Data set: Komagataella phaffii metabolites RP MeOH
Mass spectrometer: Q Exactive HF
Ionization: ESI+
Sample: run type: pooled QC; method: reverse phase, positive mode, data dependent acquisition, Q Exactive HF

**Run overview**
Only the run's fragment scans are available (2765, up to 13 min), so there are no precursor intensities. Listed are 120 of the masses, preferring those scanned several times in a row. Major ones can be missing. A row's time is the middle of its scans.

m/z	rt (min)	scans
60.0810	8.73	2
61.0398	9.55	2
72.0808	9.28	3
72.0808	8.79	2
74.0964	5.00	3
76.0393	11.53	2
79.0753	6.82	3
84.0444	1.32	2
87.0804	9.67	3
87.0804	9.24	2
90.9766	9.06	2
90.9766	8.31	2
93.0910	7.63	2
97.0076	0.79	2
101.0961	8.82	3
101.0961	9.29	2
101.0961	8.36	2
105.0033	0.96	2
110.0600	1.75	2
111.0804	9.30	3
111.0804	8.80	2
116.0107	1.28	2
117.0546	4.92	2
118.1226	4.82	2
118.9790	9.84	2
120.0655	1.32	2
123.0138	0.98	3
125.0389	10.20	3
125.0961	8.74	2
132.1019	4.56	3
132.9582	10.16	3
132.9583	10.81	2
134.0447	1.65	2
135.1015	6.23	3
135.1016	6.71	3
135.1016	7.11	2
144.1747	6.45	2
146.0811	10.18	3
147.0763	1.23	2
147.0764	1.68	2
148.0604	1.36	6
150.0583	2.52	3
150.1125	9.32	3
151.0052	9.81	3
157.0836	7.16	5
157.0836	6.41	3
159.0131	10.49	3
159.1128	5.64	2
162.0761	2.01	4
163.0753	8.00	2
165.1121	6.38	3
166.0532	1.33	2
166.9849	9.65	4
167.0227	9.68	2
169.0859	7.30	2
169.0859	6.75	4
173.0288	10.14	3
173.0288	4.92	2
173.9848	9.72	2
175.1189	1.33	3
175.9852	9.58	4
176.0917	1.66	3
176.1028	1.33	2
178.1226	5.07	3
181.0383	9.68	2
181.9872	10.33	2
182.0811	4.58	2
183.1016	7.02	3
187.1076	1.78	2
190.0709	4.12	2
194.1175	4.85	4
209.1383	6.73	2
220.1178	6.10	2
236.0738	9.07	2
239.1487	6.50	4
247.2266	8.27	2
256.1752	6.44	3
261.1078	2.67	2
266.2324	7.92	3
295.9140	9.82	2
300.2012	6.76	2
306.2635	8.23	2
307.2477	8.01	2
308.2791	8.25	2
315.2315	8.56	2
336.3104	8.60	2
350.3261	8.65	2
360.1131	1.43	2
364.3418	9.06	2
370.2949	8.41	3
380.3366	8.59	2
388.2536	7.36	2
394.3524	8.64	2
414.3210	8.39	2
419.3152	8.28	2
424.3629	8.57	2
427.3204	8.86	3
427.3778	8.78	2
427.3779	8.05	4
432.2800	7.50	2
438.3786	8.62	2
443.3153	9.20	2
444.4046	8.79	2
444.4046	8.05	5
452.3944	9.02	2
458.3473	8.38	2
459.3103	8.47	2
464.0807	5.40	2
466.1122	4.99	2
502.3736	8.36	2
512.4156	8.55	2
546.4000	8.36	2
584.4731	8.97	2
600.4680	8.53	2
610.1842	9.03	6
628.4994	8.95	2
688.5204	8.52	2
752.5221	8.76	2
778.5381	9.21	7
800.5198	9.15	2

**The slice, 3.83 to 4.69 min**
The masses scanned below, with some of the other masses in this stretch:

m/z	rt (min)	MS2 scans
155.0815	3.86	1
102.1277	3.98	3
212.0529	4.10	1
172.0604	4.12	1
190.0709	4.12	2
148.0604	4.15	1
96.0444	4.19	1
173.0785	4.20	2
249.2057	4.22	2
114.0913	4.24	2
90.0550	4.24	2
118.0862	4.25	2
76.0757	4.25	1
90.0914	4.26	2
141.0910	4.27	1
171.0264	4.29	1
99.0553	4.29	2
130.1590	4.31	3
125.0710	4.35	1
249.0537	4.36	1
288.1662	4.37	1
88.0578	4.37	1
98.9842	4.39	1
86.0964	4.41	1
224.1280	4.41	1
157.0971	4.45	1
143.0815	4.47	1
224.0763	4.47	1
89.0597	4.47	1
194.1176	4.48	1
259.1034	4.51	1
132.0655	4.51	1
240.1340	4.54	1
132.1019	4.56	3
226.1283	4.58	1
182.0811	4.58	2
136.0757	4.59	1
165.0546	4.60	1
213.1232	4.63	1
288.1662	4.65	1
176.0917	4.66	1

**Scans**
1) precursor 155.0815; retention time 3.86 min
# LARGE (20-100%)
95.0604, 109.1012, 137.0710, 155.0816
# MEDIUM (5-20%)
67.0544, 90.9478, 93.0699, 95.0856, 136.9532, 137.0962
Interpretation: Ion C7H11N2O2+, likely [M+H]+ of C7H10N2O2; structure open. (p = 0.96).
Peak assignments:
  m/z 155.0816 C7H11N2O2+ (precursor)
  m/z 137.0710 C7H9N2O+ (loss of H2O)
  m/z 95.0604 C5H7N2+ (loss of C2H4O2)
  m/z 67.0544 C5H7+ (loss of C2H4N2O2)

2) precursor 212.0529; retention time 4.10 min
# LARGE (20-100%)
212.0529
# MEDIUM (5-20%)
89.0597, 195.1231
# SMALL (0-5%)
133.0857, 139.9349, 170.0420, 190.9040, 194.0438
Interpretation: Ion formula C7H11NNaO5+; adduct and structure open. Another ion of the same compound would help confirm this.

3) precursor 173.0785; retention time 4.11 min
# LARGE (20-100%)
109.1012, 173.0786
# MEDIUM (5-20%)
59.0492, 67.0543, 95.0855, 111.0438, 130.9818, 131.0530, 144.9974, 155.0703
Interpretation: Best ion formula, uncertain: C6H14NaO4+.

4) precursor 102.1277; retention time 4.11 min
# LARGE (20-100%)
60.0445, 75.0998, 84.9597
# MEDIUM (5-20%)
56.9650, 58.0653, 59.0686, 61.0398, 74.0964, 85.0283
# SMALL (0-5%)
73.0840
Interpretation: Ion C6H16N+, likely [M+H]+ of C6H15N; structure open. Much of the strong signal is not assigned to this ion.

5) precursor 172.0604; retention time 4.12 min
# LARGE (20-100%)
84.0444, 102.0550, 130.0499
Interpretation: Ion formula C7H10NO4+; adduct and structure open. (p = 1.00).
Peak assignments:
  m/z 130.0499 C5H8NO3+ (loss of C2H2O)
  m/z 102.0550 C4H8NO2+ (loss of C3H2O2)
  m/z 84.0444 C4H6NO+ (loss of C3H4O3)

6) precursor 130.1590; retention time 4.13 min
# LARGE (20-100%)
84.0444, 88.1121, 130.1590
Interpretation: Ion formula C8H20N+; adduct and structure open. Much of the strong signal is not assigned to this ion.

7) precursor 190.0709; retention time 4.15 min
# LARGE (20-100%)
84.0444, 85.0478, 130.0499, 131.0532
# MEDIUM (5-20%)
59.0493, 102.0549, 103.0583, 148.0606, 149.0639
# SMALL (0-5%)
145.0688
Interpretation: Ion C7H12NO5+, likely [M+H]+ of C7H11NO5; structure open. Much of the strong signal is not assigned to this ion.

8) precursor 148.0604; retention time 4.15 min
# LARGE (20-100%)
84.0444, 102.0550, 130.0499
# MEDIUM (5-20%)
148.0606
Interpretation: Ion formula C5H10NO4+; adduct and structure open. (p = 1.00). Class: Carboxylic acids and derivatives. May be an in-source fragment.
Peak assignments:
  m/z 148.0606 C5H10NO4+ (precursor)
  m/z 130.0499 C5H8NO3+ (loss of H2O)
  m/z 102.0550 C4H8NO2+ (loss of CH2O2)
  m/z 84.0444 C4H6NO+ (loss of CH2O2 + H2O)

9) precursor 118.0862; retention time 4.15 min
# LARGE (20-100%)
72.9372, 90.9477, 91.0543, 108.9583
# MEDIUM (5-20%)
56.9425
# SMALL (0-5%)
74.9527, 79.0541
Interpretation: Best ion formula, uncertain: C5H12NO2+. Much of the strong signal is not assigned to this ion.

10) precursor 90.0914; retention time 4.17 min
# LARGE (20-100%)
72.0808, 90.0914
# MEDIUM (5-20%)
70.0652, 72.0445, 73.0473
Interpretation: [M+H]+ of C4H11NO; a weak lead is Dimethylethanolamine, CN(C)CCO or something close to it. (p = 0.52).
Peak assignments:
  m/z 90.0914 C4H12NO+ (precursor)
  m/z 72.0808 C4H10N+ (loss of H2O)
Candidates for C4H11NO [M+H]+, with the chance of each:
  Dimethylethanolamine, CN(C)CCO: 44%
  other: 56%

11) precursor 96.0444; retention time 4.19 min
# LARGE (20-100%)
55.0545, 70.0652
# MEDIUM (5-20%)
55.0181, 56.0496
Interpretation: Ion formula C5H6NO+; adduct and structure open. Much of the strong signal is not assigned to this ion.

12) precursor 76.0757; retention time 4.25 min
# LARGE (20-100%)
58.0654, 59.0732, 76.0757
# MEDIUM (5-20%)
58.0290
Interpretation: [M+H]+ of C3H9NO; best candidate, uncertain: Trimethylamine N-oxide, C[N+](C)(C)[O-]. (p = 0.53).
Peak assignments:
  m/z 76.0757 C3H10NO+ (precursor)
  m/z 58.0654 C3H8N+ (loss of H2O)
Candidates for C3H9NO [M+H]+, with the chance of each:
  Trimethylamine N-oxide, C[N+](C)(C)[O-]: 53%
  other: 47%

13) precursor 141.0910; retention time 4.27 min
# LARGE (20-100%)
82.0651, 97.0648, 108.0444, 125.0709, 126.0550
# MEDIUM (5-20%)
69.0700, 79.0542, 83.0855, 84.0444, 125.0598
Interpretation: Ion formula C8H13O2+; adduct and structure open. A better scan would help confirm this. Much of the strong signal is not assigned to this ion.

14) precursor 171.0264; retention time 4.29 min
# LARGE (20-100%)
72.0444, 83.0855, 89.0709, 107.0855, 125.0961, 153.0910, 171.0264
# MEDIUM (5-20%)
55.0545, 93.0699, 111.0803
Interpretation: Best ion formula, uncertain: C5H8NaO5+. Much of the strong signal is not assigned to this ion.

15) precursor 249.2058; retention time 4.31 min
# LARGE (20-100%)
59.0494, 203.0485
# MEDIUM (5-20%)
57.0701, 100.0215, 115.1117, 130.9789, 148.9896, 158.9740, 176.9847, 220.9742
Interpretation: Ion C13H29O4+, likely [M+H]+ of C13H28O4; structure open. (p = 0.94).
Peak assignments:
  m/z 115.1117 C7H15O+
  m/z 59.0494 C3H7O+
  m/z 57.0701 C4H9+
Candidates for C13H28O4 [M+H]+, with the chance of each:
  3-[3-(3-butoxypropoxy)propoxy]propan-1-ol, CCCCOCCCOCCCOCCCO: 5%
  Tripropylene glycol butyl ether, CCCCOC(CC)OC(C)COC(O)CC: 4%
  Tri(propylene glycol) butyl ether, CCCCOCC(C)OCC(C)OCC(C)O: 3%
  other: 88%

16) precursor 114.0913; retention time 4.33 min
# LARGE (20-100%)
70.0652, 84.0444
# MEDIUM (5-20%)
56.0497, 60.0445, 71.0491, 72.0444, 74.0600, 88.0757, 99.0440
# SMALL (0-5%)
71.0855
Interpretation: Ion C6H12NO+, likely [M+H]+ of C6H11NO; structure open. (p = 0.82).
Peak assignments:
  m/z 88.0757 C4H10NO+ (loss of C2H2)
  m/z 84.0444 C4H6NO+ (loss of C2H6)
  m/z 74.0600 C3H8NO+ (loss of C3H4)
  m/z 72.0444 C3H6NO+ (loss of C3H6)
  m/z 71.0855 C5H11+ (loss of HNCO)
  m/z 71.0491 C4H7O+ (loss of C2H5N)
  m/z 70.0652 C4H8N+ (loss of C2H4O)
  m/z 60.0445 C2H6NO+ (loss of C4H6)
  m/z 56.0497 C3H6N+ (loss of C3H6O)

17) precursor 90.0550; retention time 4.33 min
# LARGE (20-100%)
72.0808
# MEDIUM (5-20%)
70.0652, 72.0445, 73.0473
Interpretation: Ion formula C3H8NO2+; adduct and structure open.

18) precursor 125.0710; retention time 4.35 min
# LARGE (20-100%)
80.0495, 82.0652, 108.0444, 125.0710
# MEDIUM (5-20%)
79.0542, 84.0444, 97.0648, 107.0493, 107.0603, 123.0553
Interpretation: Ion formula C6H9N2O+; adduct and structure open. (p = 1.00).
Peak assignments:
  m/z 125.0710 C6H9N2O+ (precursor)
  m/z 108.0444 C6H6NO+ (loss of NH3)
  m/z 107.0603 C6H7N2+ (loss of H2O)
  m/z 84.0444 C4H6NO+ (loss of C2H3N)
  m/z 82.0652 C5H8N+ (loss of HNCO)
  m/z 80.0495 C5H6N+ (loss of CH3NO)

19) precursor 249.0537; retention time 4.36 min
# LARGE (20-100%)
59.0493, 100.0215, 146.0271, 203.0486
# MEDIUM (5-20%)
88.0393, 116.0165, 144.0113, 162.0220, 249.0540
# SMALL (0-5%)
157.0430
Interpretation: Ion C8H13N2O5S+, likely [M+H]+ of C8H12N2O5S; structure open. (p = 0.99).
Peak assignments:
  m/z 249.0540 C8H13N2O5S+ (precursor)
  m/z 203.0486 C7H11N2O3S+ (loss of CH2O2)
  m/z 162.0220 C5H8NO3S+ (loss of C3H5NO2)
  m/z 157.0430 C6H9N2OS+ (loss of C2H4O4)
  m/z 146.0271 C5H8NO2S+
  m/z 144.0113 C5H6NO2S+
  m/z 116.0165 C4H6NOS+
  m/z 100.0215 C4H6NS+
  m/z 88.0393 C3H6NO2+
  m/z 59.0493 C3H7O+

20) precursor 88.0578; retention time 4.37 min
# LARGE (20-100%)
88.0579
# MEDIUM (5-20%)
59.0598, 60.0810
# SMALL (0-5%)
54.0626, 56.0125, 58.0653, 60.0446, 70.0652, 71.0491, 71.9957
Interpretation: No confident formula. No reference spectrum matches.

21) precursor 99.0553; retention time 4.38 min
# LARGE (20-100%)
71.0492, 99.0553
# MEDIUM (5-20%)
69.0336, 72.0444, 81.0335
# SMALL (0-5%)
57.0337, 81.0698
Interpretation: Ion C4H7N2O+, likely [M+H]+ of C4H6N2O; structure open.

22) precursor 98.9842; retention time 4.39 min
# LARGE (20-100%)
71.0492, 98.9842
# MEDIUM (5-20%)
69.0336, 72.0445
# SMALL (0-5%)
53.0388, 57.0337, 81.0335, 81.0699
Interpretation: No confident formula. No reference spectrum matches.

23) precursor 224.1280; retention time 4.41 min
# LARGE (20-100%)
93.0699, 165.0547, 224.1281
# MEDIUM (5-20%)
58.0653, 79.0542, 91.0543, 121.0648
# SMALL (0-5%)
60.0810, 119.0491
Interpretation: Ion formula C12H18NO3+; adduct and structure open. (p = 1.00).
Peak assignments:
  m/z 224.1281 C12H18NO3+ (precursor)
  m/z 165.0547 C9H9O3+ (loss of C3H9N)
  m/z 121.0648 C8H9O+
  m/z 119.0491 C8H7O+
  m/z 93.0699 C7H9+
  m/z 91.0543 C7H7+
  m/z 79.0542 C6H7+
  m/z 60.0810 C3H10N+
  m/z 58.0653 C3H8N+
Candidates for C12H18NO3 [M]+, with the chance of each:
  tyrosine betaine, C[N+](C)(C)C(Cc1ccc(O)cc1)C(=O)O: 10%
  C[N+](C)(C)CC(OC(=O)O)c1ccccc1 (in silico): 5%
  other: 85%

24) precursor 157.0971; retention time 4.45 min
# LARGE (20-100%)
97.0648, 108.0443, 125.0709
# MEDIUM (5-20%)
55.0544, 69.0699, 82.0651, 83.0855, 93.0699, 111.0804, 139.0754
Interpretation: Ion C7H13N2O2+, likely [M+H]+ of C7H12N2O2; structure open. (p = 0.82).
Peak assignments:
  m/z 125.0709 C6H9N2O+ (loss of CH4O)
  m/z 108.0443 C6H6NO+
  m/z 97.0648 C6H9O+ (loss of CH4N2O)
  m/z 83.0855 C6H11+ (loss of CH2N2O2)
  m/z 82.0651 C5H8N+ (loss of C2H5NO2)
  m/z 69.0699 C5H9+ (loss of C2H4N2O2)
  m/z 55.0544 C4H7+

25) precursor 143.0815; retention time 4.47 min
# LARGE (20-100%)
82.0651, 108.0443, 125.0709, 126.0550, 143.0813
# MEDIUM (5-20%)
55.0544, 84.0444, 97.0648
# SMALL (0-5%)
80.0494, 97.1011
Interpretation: Ion C6H11N2O2+, likely [M+H]+ of C6H10N2O2; structure open. (p = 0.85).
Peak assignments:
  m/z 143.0813 C6H11N2O2+ (precursor)
  m/z 126.0550 C6H8NO2+ (loss of NH3)
  m/z 125.0709 C6H9N2O+ (loss of H2O)
  m/z 108.0443 C6H6NO+ (loss of H2O + NH3)
  m/z 84.0444 C4H6NO+ (loss of C2H5NO)
  m/z 82.0651 C5H8N+ (loss of CH3NO2)
  m/z 80.0494 C5H6N+ (loss of CH5NO2)
  m/z 55.0544 C4H7+ (loss of C2H4N2O2)

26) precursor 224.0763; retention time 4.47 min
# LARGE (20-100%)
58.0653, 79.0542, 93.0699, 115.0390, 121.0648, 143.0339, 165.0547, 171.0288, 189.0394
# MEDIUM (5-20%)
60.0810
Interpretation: Ion formula C7H14NO7+; adduct and structure open. (p = 1.00).
Peak assignments:
  m/z 189.0394 C7H9O6+ (loss of H2O + NH3)
  m/z 171.0288 C7H7O5+ (loss of 2 H2O + NH3)
  m/z 143.0339 C6H7O4+
  m/z 115.0390 C5H7O3+
  m/z 79.0542 C6H7+

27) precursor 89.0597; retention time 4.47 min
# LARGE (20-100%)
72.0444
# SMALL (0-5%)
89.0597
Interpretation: Best ion formula, uncertain: C4H9O2+. May be an in-source fragment. Much of the strong signal is not assigned to this ion.

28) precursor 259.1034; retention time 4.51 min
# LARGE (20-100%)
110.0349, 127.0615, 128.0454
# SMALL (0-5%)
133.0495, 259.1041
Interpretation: Putatively Acadesine (C9H14N4O5, [M+H]+): N=C(O)c1ncn(C2OC(CO)C(O)C2O)c1N.
Peak assignments:
  m/z 259.1041 C9H15N4O5+ (precursor)
  m/z 133.0495 C5H9O4+
  m/z 128.0454 C4H6N3O2+
  m/z 127.0615 C4H7N4O+
  m/z 110.0349 C4H4N3O+

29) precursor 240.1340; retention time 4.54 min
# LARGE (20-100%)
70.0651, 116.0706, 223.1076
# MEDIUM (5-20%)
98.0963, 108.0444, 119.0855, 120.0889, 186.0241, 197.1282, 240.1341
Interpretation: Ion C11H18N3O3+, likely [M+H]+ of C11H17N3O3; structure open. (p = 0.75).
Peak assignments:
  m/z 240.1341 C11H18N3O3+ (precursor)
  m/z 223.1076 C11H15N2O3+ (loss of NH3)
  m/z 197.1282 C10H17N2O2+ (loss of HNCO)
  m/z 119.0855 C9H11+
  m/z 116.0706 C5H10NO2+
  m/z 108.0444 C6H6NO+
  m/z 98.0963 C6H12N+
  m/z 70.0651 C4H8N+

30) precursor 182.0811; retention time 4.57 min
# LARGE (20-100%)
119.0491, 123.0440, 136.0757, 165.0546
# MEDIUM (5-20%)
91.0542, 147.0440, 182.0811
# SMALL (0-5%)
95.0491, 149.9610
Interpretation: Neutral formula C9H11NO3 ([M+H]+); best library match Tyrosine, SMILES c1(O)ccc(CC(N)C(=O)O)cc1.
Peak assignments:
  m/z 182.0811 C9H12NO3+ (precursor)
  m/z 165.0546 C9H9O3+ (loss of NH3)
  m/z 147.0440 C9H7O2+ (loss of H2O + NH3)
  m/z 136.0757 C8H10NO+ (loss of CH2O2)
  m/z 123.0440 C7H7O2+ (loss of C2H5NO)
  m/z 119.0491 C8H7O+ (loss of CH5NO2)
  m/z 95.0491 C6H7O+ (loss of C3H5NO2)
  m/z 91.0542 C7H7+ (loss of C2H5NO3)

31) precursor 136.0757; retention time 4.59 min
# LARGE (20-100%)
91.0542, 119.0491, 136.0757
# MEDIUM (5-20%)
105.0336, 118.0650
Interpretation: Ion formula C8H10NO+; adduct and structure open. May be an in-source fragment. (p = 1.00).
Peak assignments:
  m/z 136.0757 C8H10NO+ (precursor)
  m/z 119.0491 C8H7O+ (loss of NH3)
  m/z 118.0650 C8H8N+ (loss of H2O)
  m/z 105.0336 C7H5O+ (loss of CH5N)
  m/z 91.0542 C7H7+ (loss of CH3NO)

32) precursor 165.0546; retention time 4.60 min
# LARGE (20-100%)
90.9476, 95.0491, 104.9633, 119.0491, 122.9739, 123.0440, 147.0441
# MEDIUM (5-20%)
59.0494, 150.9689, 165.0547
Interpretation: Comes out with scan 30, and the two masses fit one molecule, C9H11NO3, as [M+H]+ there and [M+H-NH3]+ here. The ion is then C9H9O3+.
Peak assignments:
  m/z 165.0547 C9H9O3+ (precursor)
  m/z 147.0441 C9H7O2+ (loss of H2O)
  m/z 123.0440 C7H7O2+ (loss of C2H2O)
  m/z 119.0491 C8H7O+ (loss of CH2O2)
  m/z 95.0491 C6H7O+ (loss of C3H2O2)

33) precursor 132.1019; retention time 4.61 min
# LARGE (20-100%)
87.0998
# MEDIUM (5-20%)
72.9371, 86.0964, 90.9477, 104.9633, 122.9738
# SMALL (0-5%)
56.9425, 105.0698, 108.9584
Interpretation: Ion formula C6H14NO2+; adduct and structure open. Much of the strong signal is not assigned to this ion.

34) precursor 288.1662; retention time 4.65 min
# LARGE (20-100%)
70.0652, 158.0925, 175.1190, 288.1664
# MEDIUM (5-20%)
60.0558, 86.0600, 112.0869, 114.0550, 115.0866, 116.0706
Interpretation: Level 3: related to the [M+H]+ ion of Valylarginine, CC(C)C(N)C(=O)NC(CCCN=C(N)N)C(=O)O, with +O -H2 (+13.9793 Da). (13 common, 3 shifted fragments) That gives C11H21N5O4 ([M+H]+). Reads as CH2 oxidized to a carbonyl. The link is tentative.
Peak assignments:
  m/z 288.1664 C11H22N5O4+ (precursor)
  m/z 175.1190 C6H15N4O2+
  m/z 158.0925 C6H12N3O2+
  m/z 116.0706 C5H10NO2+
  m/z 115.0866 C5H11N2O+
  m/z 112.0869 C5H10N3+
  m/z 86.0600 C4H8NO+
  m/z 70.0652 C4H8N+

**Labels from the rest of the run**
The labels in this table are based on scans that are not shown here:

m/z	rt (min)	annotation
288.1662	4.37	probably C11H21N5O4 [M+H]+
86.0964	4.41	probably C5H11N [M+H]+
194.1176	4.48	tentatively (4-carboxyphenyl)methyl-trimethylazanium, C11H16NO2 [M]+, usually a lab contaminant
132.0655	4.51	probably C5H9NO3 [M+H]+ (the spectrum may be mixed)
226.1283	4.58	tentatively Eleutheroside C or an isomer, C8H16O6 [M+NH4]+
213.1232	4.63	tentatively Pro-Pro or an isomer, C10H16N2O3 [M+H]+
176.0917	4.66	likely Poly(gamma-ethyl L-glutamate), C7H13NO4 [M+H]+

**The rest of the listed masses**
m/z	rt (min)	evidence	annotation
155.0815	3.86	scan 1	probably C7H10N2O2 [M+H]+
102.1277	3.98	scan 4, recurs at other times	probably C6H15N [M+H]+ (the spectrum may be mixed) (perhaps background, or a peak's tail)
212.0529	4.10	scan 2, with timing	probably [M+Na]+ of the molecule that gives 190.0709 (C7H11NO5)
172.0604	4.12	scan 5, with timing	probably [M+H-H2O]+ of the molecule that gives 190.0709 (C7H11NO5)
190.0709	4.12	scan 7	probably C7H11NO5 [M+H]+ (the spectrum may be mixed)
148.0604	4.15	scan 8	C5H10NO4+
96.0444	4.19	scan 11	probably C5H6NO+ (the spectrum may be mixed)
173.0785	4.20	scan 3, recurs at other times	tentatively C6H14NaO4+ (perhaps background, or a peak's tail)
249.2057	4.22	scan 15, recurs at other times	probably C13H28O4 [M+H]+ (perhaps background, or a peak's tail)
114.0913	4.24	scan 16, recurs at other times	probably C6H11NO [M+H]+ (perhaps background, or a peak's tail)
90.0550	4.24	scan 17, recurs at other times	probably C3H8NO2+ (perhaps background, or a peak's tail)
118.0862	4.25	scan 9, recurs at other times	tentatively C5H12NO2+ (the spectrum may be mixed) (perhaps background, or a peak's tail)
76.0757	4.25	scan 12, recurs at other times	tentatively Trimethylamine N-oxide, C3H9NO [M+H]+ (perhaps background, or a peak's tail)
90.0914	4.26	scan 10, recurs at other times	tentatively Dimethylethanolamine or an isomer, C4H11NO [M+H]+ (perhaps background, or a peak's tail)
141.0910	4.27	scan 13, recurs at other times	probably C8H13O2+ (the spectrum may be mixed) (perhaps background, or a peak's tail)
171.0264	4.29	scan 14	tentatively C5H8NaO5+ (the spectrum may be mixed)
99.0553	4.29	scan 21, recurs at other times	probably C4H6N2O [M+H]+ (perhaps background, or a peak's tail)
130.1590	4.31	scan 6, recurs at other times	probably C8H20N+ (the spectrum may be mixed) (perhaps background, or a peak's tail)
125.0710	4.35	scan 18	C6H9N2O+
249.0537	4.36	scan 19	probably C8H12N2O5S [M+H]+
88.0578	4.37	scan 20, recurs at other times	unassigned (perhaps background, or a peak's tail)
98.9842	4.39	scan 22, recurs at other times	unassigned (perhaps background, or a peak's tail)
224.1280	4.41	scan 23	C12H18NO3+
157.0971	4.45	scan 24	probably C7H12N2O2 [M+H]+
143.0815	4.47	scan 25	probably C6H10N2O2 [M+H]+
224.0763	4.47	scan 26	C7H14NO7+
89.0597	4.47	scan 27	tentatively C4H9O2+ (the spectrum may be mixed)
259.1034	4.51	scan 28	putatively Acadesine, C9H14N4O5 [M+H]+
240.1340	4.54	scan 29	probably C11H17N3O3 [M+H]+
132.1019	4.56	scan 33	probably C6H14NO2+ (the spectrum may be mixed)
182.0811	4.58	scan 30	putatively Tyrosine, C9H11NO3 [M+H]+
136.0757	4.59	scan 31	C8H10NO+
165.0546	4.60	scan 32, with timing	probably [M+H-NH3]+ of the molecule that gives 182.0811 (putatively Tyrosine)
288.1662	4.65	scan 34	probably C11H21N5O4 [M+H]+

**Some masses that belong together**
- At 4.12 min, 3 masses probably come from one molecule, C7H11NO5: 190.0709 [M+H]+, 212.0529 [M+Na]+ and 172.0604 [M+H-H2O]+.
- At 4.58 min, 2 masses probably come from one molecule, putatively Tyrosine (C9H11NO3): 182.0811 [M+H]+ and 165.0546 [M+H-NH3]+.